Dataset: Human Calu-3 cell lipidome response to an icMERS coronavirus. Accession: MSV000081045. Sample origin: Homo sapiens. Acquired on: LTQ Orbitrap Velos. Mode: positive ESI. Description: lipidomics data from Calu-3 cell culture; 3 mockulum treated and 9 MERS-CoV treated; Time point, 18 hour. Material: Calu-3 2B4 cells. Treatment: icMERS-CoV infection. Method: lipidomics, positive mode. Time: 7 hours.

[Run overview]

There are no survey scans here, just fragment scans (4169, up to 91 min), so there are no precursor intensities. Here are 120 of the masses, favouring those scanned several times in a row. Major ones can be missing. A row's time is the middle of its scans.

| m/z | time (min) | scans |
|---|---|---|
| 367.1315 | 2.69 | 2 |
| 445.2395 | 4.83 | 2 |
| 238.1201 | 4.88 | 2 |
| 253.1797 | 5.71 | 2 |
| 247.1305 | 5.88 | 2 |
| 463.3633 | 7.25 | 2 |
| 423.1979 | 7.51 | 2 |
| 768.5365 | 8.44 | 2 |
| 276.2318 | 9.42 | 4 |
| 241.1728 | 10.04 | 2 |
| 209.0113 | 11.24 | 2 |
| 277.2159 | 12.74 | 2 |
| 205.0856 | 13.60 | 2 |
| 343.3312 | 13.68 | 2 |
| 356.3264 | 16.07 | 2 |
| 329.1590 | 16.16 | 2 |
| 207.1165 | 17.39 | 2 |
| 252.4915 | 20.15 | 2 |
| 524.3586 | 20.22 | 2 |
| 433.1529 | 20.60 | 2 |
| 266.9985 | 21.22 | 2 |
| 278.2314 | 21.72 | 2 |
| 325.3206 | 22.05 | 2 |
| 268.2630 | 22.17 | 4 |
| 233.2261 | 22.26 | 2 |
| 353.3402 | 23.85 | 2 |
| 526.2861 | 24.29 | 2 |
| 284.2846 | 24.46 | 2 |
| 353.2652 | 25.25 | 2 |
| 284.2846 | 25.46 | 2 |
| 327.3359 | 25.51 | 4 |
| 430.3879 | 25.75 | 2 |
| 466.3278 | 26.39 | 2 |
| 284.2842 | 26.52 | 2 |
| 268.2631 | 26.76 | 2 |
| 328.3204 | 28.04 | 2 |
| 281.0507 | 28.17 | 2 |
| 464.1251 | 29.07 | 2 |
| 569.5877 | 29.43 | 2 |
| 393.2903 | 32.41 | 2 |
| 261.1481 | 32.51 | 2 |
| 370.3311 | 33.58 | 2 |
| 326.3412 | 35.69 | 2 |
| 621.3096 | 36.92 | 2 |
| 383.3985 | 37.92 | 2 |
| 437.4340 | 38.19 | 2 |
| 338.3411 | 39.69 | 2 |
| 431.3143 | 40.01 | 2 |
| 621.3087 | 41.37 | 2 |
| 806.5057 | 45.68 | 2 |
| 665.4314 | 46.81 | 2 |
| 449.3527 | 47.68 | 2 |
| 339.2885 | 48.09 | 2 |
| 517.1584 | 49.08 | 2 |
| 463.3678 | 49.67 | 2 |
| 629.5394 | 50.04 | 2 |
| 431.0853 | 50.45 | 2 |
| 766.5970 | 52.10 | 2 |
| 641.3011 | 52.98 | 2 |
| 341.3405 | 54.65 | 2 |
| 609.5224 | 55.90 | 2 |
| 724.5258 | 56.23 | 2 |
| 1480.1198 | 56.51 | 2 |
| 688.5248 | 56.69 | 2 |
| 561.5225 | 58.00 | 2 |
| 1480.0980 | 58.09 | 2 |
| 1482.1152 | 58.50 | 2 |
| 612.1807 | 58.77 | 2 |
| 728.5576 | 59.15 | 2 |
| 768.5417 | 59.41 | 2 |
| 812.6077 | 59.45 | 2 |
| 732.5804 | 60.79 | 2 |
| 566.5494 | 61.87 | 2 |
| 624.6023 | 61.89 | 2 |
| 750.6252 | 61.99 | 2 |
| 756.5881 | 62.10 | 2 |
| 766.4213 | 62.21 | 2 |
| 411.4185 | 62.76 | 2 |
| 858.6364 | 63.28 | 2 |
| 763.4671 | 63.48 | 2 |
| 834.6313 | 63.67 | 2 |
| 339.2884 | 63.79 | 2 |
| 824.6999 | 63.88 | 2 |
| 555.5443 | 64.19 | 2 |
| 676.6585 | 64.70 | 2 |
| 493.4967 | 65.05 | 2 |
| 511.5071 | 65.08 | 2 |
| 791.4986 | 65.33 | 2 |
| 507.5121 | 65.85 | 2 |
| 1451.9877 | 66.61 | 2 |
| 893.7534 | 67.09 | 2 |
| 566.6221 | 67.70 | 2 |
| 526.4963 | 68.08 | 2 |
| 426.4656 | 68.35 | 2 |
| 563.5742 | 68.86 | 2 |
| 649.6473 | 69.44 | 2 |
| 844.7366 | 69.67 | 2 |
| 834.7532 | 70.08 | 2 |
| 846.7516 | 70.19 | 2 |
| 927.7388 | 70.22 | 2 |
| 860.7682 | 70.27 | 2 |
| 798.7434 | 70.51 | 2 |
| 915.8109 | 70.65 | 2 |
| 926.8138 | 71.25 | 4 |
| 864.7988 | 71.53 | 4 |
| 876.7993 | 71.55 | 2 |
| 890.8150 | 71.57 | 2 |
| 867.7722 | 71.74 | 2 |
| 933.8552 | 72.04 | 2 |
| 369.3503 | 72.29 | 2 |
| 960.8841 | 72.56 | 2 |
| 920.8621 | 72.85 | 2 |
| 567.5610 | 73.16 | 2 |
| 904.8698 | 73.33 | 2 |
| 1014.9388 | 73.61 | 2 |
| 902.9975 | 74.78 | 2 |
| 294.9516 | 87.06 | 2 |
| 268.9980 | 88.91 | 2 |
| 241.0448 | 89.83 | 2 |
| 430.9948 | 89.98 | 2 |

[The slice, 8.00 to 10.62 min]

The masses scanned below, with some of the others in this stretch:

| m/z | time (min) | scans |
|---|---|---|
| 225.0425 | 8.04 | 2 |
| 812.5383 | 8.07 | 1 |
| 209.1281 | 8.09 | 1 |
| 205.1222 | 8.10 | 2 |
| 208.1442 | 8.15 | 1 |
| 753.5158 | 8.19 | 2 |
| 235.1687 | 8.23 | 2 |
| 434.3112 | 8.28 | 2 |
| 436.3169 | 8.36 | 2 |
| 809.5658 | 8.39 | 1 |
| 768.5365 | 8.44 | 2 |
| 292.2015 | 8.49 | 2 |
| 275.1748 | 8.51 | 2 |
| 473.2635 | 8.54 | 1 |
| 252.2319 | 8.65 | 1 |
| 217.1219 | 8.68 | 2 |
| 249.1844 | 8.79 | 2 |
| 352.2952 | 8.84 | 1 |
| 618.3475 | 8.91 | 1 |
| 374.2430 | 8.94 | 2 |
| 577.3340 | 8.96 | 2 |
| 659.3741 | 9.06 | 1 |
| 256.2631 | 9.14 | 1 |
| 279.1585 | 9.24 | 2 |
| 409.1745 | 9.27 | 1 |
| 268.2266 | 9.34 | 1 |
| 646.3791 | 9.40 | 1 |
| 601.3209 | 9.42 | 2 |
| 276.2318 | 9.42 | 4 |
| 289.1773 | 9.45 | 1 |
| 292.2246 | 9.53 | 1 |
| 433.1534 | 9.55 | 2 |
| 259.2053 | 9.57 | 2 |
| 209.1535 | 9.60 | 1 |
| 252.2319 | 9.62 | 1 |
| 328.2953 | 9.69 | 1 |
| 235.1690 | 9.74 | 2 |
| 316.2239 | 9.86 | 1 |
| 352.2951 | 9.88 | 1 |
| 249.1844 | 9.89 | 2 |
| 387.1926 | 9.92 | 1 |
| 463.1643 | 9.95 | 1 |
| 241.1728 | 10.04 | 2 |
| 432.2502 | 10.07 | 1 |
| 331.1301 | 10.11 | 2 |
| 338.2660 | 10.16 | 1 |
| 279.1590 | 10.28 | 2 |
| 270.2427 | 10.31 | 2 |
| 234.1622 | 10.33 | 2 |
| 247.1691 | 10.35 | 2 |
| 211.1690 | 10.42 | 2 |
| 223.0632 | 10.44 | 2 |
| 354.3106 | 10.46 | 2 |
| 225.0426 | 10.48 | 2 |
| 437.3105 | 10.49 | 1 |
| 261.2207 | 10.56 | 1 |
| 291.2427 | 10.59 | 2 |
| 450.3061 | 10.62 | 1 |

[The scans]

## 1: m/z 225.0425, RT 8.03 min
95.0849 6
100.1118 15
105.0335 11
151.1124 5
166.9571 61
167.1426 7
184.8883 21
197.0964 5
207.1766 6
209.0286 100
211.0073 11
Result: Unassigned.

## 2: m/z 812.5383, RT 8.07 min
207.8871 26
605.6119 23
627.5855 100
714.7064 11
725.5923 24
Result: A weak lead: PS 38:4, C44H78NO10P, [M+H]+. This scan alone may not settle the call.

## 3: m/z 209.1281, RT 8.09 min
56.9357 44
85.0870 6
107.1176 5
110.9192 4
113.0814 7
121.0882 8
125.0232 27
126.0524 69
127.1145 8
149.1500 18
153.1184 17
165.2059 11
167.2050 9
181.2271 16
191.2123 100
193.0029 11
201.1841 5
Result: Ion formula probably C11H17N2O2+. Much of the strong signal is not assigned to this ion.

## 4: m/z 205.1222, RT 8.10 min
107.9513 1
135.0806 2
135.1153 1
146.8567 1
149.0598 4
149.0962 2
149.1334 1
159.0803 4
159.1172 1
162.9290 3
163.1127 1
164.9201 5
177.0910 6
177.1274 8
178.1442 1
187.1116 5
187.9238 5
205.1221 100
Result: Fragment formulas: 187.1116 C13H15O+, 177.1274 C12H17O+, 177.0910 C11H13O2+, 159.0803 C11H11O+, 149.0962 C10H13O+, 149.0598 C9H9O2+. C13H17O2+; most likely C13H16O2 as [M+H]+. No structure assigned.

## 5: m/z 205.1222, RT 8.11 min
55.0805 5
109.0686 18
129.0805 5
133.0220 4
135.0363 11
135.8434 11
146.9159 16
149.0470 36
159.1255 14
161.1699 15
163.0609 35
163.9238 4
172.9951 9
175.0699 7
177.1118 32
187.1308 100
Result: Composition C13H17O2+; not identified further. This scan alone may not settle the call. Much of the strong signal is not assigned to this ion.

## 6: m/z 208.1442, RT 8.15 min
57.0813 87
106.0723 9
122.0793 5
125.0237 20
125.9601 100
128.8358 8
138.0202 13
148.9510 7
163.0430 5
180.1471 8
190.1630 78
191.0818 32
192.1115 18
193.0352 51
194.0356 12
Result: Ion formula probably C11H18N3O+. This scan alone may not settle the call. Much of the strong signal is not assigned to this ion.

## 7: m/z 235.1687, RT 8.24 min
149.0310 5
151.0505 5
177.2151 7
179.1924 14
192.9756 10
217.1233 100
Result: Composition C15H23O2+; not identified further. This scan alone may not settle the call. Much of the strong signal is not assigned to this ion.

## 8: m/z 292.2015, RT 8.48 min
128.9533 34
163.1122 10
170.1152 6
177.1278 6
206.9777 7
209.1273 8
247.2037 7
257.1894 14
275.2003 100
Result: Ion formula probably C16H26N3O2+. This scan alone may not settle the call.

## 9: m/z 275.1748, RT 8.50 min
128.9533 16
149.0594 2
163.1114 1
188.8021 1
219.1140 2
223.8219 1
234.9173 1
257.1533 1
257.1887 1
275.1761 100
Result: Ion formula probably C16H23N2O2+. This scan alone may not settle the call.

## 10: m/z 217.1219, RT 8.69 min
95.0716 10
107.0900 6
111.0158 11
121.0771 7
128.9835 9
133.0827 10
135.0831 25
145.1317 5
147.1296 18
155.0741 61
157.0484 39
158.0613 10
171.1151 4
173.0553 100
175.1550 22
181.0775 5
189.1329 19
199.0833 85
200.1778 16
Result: Composition C14H17O2+; not identified further. This scan alone may not settle the call. Much of the strong signal is not assigned to this ion.

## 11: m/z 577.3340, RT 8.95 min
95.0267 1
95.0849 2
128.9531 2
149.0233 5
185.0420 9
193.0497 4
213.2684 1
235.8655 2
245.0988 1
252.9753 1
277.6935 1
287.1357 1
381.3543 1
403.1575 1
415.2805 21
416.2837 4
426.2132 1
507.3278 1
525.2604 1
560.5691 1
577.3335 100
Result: C30H50NaO9+; most likely C30H50O9 as [M+Na]+. No structure assigned. This scan alone may not settle the call.
Candidates for C30H50O9 [M+Na]+, with the chance of each:
- 0.08 CC(CCC(=O)OC1OC(CO)C(O)C(O)C1O)C1CCC2C3C(O)CC4CC(O)CCC4(C)C3CCC12C
- 0.04 deoxycholayl-24-galactoside, CC(CCC(=O)OC1OC(CO)C(O)C(O)C1O)C1CCC2C3CCC4CC(O)CCC4(C)C3CC(O)C12C
- 0.88 none of these

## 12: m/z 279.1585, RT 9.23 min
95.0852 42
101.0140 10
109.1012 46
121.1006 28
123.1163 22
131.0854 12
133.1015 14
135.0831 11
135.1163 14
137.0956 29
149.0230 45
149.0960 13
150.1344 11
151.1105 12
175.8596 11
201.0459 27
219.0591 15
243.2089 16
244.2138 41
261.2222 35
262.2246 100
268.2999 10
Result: Assigned ions: 149.0230 C8H5O3+, 109.1012 C8H13+, 95.0852 C7H11+. C16H23O4+; most likely C16H22O4 as [M+H]+. No structure assigned.

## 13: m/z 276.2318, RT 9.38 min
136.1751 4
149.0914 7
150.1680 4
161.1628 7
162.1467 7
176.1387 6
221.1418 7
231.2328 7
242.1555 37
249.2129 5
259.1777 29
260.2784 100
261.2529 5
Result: Composition C18H30NO+; not identified further. This scan alone may not settle the call. Much of the strong signal is not assigned to this ion.

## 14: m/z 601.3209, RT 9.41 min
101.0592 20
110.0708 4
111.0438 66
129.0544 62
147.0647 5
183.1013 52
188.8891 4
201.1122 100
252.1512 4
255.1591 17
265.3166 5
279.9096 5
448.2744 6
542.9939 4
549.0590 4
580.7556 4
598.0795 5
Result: [M+H]+ of C30H48O12, probably (AA-BD)3 cyclic, O=C1CCCCC(=O)OCCCCOC(=O)CCCCC(=O)OCCCCOC(=O)CCCCC(=O)OCCCCO1.
Candidates for C30H48O12 [M+H]+, with the chance of each:
- 0.80 (AA-BD)3 cyclic, O=C1CCCCC(=O)OCCCCOC(=O)CCCCC(=O)OCCCCOC(=O)CCCCC(=O)OCCCCO1
- 0.20 none of these

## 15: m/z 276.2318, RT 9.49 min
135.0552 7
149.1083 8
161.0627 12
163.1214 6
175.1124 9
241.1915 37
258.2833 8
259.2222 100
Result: Composition C18H30NO+; not identified further. This scan alone may not settle the call. Much of the strong signal is not assigned to this ion.

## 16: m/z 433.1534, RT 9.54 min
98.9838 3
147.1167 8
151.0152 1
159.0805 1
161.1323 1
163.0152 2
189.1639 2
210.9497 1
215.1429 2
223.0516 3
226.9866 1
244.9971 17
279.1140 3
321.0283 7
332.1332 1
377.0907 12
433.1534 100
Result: Tentative formulas, best first: C24H27NaO4P+ 0.23. Mass differences fit C4H8 to 377.0907. Small ions: 161.1323 C12H17+, 147.1167 C11H15+.

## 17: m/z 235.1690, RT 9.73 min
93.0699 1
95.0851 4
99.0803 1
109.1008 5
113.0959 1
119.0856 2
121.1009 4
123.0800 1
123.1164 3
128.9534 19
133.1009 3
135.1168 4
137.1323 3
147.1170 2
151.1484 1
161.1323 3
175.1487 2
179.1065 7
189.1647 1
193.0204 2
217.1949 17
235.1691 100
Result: Assigned ions: 179.1065 C11H15O2+, 135.1168 C10H15+, 109.1008 C8H13+, 95.0851 C7H11+. C15H23O2+; most likely C15H22O2 as [M+H]+. No structure assigned.

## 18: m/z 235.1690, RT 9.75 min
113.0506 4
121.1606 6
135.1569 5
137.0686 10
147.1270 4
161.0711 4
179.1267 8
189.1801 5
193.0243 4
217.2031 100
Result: Composition C15H23O2+; not identified further. This scan alone may not settle the call. Much of the strong signal is not assigned to this ion.

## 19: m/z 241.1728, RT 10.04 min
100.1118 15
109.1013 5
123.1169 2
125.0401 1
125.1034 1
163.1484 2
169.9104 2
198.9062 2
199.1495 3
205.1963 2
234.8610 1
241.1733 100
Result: Tentative formulas, best first: C13H25N2S+ 0.22. Mass differences fit HCl to 205.1963. Small ions: 163.1484 C12H19+, 123.1169 C9H15+, 109.1013 C8H13+, 100.1118 C6H14N+.

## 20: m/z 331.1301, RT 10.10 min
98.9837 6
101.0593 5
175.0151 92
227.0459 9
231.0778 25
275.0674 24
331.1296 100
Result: Assigned product ions: 275.0674 C11H16O6P+, 231.0778 C10H16O4P+, 227.0459 C10H12O4P+, 175.0151 C6H8O4P+. Ion formula probably C15H24O6P+.
Candidates for C15H23O6P [M+H]+, with the chance of each:
- 0.15 CCCCOP(=O)(OCC1(CO)COC1)Oc1ccccc1 (in silico)
- 0.85 none of these

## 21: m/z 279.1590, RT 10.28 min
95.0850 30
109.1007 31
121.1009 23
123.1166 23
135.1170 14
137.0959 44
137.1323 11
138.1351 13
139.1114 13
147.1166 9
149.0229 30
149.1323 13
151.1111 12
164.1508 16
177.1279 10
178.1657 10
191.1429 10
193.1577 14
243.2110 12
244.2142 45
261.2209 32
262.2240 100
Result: C16H23O4+; most likely C16H22O4 as [M+H]+. No structure assigned. Likely class: Benzene and substituted derivatives.
Candidates for C16H22O4 [M+H]+, with the chance of each:
- 0.14 Dibutyl phthalate, CCCCOC(=O)c1ccccc1C(=O)OCCCC
- 0.11 Diisobutyl phthalate, CC(C)COC(=O)c1ccccc1C(=O)OCC(C)C
- 0.04 MEHP, CCCCC(CC)COC(=O)c1ccccc1C(=O)O
- 0.03 Octyl hydrogen phthalate, CCCCCCCCOC(=O)c1ccccc1C(=O)O
- 0.68 none of these

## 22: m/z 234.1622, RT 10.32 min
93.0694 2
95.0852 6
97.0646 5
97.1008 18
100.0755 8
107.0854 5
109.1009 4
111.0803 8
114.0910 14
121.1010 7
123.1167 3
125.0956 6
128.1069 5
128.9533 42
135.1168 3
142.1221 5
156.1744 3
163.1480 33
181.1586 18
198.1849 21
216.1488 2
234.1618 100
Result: Ion formula probably C12H25ClNO+. This scan alone may not settle the call.

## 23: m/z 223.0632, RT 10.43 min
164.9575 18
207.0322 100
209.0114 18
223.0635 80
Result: Likely siloxane background ion.

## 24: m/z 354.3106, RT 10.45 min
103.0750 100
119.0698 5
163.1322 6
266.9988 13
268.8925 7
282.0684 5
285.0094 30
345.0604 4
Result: Small ions: 119.0698 C5H11O3+.

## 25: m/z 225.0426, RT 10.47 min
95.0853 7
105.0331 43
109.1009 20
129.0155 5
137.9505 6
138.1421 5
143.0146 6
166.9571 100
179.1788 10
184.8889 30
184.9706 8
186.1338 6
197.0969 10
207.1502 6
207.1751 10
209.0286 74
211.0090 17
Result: Unknown.

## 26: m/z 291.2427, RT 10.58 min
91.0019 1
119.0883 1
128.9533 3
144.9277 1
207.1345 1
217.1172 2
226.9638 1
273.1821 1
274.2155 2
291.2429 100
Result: Ion formula probably C18H31N2O+. This scan alone may not settle the call.

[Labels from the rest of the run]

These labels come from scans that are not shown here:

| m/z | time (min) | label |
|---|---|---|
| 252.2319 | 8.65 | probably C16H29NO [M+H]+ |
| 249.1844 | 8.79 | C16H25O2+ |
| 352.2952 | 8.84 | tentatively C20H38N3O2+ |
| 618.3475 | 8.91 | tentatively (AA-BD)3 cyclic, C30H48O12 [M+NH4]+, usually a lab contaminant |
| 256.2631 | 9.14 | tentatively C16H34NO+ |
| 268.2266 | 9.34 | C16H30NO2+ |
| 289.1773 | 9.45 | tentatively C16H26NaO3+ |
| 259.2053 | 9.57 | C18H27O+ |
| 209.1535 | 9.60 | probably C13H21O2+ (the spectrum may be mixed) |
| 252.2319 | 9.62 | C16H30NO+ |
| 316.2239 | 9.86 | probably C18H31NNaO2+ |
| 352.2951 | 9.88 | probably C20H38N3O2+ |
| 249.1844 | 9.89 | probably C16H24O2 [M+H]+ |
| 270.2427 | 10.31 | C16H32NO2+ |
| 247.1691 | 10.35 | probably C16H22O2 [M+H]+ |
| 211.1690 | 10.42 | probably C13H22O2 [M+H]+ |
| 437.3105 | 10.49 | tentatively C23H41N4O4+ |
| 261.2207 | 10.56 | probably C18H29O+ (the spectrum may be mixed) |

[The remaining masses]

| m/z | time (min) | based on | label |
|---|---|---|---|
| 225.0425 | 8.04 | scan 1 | no label |
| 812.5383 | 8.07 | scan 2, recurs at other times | tentatively PS 38:4, C44H78NO10P [M+H]+ (perhaps background, or a peak's tail) |
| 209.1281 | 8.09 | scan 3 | tentatively C11H17N2O2+ (the spectrum may be mixed) |
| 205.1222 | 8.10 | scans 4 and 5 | probably C13H16O2 [M+H]+ |
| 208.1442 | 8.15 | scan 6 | tentatively C11H18N3O+ (the spectrum may be mixed) |
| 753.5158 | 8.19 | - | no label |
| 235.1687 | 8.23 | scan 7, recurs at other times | probably C15H23O2+ (the spectrum may be mixed) (perhaps background, or a peak's tail) |
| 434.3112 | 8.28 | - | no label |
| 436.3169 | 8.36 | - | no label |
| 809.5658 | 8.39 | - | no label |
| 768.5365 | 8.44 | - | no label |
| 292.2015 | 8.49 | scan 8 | tentatively C16H26N3O2+ |
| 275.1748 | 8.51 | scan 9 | tentatively C16H23N2O2+ |
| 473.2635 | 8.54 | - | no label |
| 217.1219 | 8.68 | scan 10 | probably C14H17O2+ (the spectrum may be mixed) |
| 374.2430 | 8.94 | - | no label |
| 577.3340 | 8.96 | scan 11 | probably C30H50O9 [M+Na]+ |
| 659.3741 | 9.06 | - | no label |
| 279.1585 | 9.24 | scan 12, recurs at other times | probably C16H22O4 [M+H]+ (perhaps background, or a peak's tail) |
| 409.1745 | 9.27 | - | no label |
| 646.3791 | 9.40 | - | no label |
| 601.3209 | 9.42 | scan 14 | likely (AA-BD)3 cyclic, C30H48O12 [M+H]+, usually a lab contaminant |
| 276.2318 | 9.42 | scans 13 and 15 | probably C18H30NO+ (the spectrum may be mixed) |
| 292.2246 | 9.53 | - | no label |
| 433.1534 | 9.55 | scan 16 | no label |
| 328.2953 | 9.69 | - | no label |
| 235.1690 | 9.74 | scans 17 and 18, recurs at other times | probably C15H22O2 [M+H]+ (perhaps background, or a peak's tail) |
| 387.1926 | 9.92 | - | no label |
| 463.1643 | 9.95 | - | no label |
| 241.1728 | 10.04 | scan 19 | no label |
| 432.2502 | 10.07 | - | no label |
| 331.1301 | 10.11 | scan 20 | tentatively C15H24O6P+ |
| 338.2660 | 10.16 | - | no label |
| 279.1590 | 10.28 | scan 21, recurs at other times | probably C16H22O4 [M+H]+ (perhaps background, or a peak's tail) |
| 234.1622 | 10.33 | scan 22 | tentatively C12H25ClNO+ |
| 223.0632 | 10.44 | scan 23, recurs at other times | probably a siloxane background ion (perhaps background, or a peak's tail) |
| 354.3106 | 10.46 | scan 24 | no label |
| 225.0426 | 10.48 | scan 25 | no label |
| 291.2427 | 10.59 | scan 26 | tentatively C18H31N2O+ |
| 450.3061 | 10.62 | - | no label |